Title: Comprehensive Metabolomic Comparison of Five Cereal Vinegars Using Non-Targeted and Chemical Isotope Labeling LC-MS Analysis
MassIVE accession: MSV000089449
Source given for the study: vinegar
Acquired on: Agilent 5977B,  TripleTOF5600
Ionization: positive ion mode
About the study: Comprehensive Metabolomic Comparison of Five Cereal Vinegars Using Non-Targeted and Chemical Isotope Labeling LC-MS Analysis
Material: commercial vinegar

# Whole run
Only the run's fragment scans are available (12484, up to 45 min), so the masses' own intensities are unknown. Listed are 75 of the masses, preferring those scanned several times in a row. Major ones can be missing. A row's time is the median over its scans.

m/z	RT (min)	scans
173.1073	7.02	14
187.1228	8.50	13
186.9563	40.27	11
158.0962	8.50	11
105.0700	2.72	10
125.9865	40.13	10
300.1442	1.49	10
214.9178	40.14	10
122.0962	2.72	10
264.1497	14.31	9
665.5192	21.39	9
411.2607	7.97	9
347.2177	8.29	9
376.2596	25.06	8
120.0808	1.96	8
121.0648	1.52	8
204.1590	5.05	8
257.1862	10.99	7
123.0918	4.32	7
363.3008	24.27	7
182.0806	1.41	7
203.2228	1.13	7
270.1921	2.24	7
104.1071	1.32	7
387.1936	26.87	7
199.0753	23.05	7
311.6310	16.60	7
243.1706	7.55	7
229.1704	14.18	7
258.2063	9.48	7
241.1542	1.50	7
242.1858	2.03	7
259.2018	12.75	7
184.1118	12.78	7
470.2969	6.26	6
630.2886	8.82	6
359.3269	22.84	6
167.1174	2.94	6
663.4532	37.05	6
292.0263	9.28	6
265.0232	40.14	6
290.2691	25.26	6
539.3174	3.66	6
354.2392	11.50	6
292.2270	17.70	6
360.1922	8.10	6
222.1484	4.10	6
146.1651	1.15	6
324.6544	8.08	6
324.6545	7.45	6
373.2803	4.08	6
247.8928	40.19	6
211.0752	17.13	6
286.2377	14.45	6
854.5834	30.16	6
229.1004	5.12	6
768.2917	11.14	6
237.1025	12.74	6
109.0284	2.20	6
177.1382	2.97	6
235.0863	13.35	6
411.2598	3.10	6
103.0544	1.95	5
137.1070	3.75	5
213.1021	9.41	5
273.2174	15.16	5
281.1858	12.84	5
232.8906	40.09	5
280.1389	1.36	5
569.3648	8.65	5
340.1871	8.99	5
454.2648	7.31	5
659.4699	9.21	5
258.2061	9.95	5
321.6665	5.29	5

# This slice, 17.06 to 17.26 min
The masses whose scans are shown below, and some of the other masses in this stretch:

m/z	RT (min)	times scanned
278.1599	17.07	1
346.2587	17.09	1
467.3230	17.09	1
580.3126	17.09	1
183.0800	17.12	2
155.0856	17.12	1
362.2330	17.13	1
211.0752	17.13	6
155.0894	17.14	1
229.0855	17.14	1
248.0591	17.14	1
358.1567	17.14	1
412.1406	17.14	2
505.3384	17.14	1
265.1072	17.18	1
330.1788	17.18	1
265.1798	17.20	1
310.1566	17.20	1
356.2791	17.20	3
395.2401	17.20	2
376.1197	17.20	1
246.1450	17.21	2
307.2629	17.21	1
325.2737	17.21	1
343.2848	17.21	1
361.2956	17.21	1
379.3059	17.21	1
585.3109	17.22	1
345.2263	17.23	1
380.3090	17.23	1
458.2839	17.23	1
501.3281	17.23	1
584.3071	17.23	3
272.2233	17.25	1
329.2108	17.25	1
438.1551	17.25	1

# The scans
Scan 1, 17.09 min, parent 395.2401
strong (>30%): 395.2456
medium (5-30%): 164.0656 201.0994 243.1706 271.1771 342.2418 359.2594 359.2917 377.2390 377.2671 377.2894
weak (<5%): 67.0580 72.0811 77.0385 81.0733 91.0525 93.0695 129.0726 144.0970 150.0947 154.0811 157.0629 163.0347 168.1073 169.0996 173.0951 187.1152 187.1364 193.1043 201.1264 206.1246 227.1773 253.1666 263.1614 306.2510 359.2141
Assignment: Small ions: 93.0695 C7H9+, 77.0385 C6H5+, 72.0811 C4H10N+.

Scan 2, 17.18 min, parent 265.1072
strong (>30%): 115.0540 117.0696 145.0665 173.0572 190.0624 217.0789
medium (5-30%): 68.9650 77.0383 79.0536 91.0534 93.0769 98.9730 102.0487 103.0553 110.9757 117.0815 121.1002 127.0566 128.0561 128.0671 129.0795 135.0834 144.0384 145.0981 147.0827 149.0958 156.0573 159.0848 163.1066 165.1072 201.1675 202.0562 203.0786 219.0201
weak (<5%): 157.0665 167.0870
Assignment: Ion formula probably C14H17O5+. Much of the strong signal is not assigned to this ion.

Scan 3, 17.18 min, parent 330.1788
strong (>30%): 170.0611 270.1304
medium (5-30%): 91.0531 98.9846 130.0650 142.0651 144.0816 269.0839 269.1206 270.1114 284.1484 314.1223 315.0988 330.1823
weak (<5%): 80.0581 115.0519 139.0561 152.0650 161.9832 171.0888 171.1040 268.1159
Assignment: Small ions: 144.0816 C10H10N+, 142.0651 C10H8N+, 130.0650 C9H8N+.

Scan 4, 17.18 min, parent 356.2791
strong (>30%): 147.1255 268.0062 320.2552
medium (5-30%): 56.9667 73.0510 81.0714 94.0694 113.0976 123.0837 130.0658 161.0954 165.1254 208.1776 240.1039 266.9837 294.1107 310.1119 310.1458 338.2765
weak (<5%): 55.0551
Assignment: Ion formula probably C20H38NO4+.

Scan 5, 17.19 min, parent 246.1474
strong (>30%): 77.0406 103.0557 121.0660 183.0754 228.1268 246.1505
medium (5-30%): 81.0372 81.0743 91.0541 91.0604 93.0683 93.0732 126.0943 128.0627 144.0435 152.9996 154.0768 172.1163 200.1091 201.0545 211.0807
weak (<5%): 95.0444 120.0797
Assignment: Small ions: 121.0660 C8H9O+, 91.0541 C7H7+.

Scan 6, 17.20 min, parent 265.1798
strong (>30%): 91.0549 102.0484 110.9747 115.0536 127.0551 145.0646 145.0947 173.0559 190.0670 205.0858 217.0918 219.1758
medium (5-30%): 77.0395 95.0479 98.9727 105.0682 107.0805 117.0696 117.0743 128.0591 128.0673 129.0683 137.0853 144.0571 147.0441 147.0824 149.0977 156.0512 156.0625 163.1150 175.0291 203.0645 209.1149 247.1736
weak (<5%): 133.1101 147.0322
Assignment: Ion formula probably C16H25O3+. Much of the strong signal is not assigned to this ion.

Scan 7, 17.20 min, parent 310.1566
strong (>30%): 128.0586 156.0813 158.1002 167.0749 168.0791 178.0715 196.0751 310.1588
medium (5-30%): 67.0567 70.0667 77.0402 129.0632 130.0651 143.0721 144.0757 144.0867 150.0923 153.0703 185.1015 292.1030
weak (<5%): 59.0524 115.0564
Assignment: Small ions: 156.0813 C11H10N+, 150.0923 C9H12NO+, 144.0757 C5H10N3O2+, 130.0651 C9H8N+.

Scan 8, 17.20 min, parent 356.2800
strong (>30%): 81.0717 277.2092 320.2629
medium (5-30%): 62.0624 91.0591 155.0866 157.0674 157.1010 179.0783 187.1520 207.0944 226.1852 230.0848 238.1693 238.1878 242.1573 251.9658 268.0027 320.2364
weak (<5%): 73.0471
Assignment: Ion formula probably C20H38NO4+. This scan alone may not settle the call. Much of the strong signal is not assigned to this ion.

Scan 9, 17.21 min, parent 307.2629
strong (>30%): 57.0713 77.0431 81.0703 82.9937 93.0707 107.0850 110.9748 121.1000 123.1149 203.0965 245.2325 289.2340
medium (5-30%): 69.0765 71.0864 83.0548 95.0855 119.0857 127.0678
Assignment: The ion is C20H35O2+.

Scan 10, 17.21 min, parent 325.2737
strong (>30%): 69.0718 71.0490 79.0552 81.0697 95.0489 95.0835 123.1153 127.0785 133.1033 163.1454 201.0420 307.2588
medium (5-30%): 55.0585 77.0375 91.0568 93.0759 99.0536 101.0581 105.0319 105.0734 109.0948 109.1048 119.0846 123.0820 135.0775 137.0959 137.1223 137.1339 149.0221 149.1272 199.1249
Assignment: Ion formula probably C20H37O3+. Much of the strong signal is not assigned to this ion.

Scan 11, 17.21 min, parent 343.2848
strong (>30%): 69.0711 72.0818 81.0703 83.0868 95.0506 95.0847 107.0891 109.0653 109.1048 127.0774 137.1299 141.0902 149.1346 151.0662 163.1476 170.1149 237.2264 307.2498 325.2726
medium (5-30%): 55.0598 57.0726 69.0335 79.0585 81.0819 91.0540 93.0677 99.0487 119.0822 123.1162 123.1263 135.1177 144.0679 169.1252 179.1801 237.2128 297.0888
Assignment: Ion formula probably C20H39O4+. Much of the strong signal is not assigned to this ion.

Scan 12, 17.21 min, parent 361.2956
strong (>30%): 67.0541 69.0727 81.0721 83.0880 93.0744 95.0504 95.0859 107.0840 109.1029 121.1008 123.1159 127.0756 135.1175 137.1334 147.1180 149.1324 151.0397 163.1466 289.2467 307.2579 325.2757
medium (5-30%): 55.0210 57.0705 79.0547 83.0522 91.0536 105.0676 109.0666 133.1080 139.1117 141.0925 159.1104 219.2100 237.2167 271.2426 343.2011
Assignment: Ion C20H41O5+, likely [M+H]+ of C20H40O5; structure open.

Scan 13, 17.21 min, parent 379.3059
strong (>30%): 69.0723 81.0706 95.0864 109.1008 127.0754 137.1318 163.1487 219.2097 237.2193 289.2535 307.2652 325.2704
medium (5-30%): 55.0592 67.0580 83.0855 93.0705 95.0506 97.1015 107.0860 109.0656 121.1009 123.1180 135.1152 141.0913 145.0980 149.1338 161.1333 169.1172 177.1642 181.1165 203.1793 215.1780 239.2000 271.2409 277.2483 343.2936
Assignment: Ion formula probably C20H43O6+. Another ion of the same compound would help confirm this.
Assigned peaks:
  307.2652 C20H35O2+
  289.2535 C20H33O+
  203.1793 C15H23+
  177.1642 C13H21+
  163.1487 C12H19+
  161.1333 C12H17+
  141.0913 C8H13O2+
  137.1318 C10H17+
  127.0754 C7H11O2+
  123.1180 C9H15+
  121.1009 C9H13+
  109.1008 C8H13+
  109.0656 C7H9O+
  107.0860 C8H11+
  97.1015 C7H13+
  95.0864 C7H11+
  93.0705 C7H9+
  83.0855 C6H11+
  81.0706 C6H9+

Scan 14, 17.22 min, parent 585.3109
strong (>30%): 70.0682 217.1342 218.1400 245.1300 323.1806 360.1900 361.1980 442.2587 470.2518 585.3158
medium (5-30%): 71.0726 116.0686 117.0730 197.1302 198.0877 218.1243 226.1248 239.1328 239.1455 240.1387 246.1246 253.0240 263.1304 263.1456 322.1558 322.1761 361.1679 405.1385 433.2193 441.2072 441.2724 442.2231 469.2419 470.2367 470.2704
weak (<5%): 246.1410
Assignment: Ion C30H42N5O7+, likely [M+H]+ of C30H41N5O7; structure open. Likely class: Polypeptides. What was isolated is the M+1 isotope of that ion.

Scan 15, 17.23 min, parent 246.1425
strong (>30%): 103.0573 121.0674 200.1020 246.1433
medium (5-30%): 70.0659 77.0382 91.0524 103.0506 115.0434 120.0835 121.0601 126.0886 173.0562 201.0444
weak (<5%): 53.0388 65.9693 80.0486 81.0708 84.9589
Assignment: Neutral losses: C2H6O to 200.1020.

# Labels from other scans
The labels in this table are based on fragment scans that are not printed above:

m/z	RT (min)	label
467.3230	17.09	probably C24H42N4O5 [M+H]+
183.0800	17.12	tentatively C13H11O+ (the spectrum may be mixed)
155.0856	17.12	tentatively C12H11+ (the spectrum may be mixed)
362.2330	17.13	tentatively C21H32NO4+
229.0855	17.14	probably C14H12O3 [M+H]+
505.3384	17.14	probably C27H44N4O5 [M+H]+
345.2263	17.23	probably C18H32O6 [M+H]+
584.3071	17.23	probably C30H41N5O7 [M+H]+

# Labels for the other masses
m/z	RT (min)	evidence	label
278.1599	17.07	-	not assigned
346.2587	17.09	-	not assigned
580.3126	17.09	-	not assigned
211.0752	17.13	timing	probably [M+H-H2O]+ of the molecule that gives 229.0855 (C14H12O3)
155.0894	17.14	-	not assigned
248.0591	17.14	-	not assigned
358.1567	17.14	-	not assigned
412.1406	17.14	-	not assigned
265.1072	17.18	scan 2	tentatively C14H17O5+ (the spectrum may be mixed)
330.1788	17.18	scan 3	not assigned
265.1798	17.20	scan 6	tentatively C16H25O3+ (the spectrum may be mixed)
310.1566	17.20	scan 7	not assigned
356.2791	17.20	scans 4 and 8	tentatively C20H38NO4+
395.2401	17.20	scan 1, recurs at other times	not assigned (perhaps background, or a peak's tail)
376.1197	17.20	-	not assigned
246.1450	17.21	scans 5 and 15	not assigned
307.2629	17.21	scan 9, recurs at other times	probably C20H35O2+ (perhaps background, or a peak's tail)
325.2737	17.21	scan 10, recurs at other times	tentatively C20H37O3+ (the spectrum may be mixed) (perhaps background, or a peak's tail)
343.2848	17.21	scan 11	tentatively C20H39O4+ (the spectrum may be mixed)
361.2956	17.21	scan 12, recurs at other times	probably C20H40O5 [M+H]+ (perhaps background, or a peak's tail)
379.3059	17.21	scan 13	tentatively C20H43O6+
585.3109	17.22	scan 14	perhaps an isotope peak of C30H42N5O7+
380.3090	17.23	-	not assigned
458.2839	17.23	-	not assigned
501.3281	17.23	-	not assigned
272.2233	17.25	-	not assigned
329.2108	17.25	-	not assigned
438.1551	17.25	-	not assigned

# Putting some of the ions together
- At 17.14 min, 2 masses probably come from one molecule, C14H12O3: 229.0855 [M+H]+ and 211.0752 [M+H-H2O]+.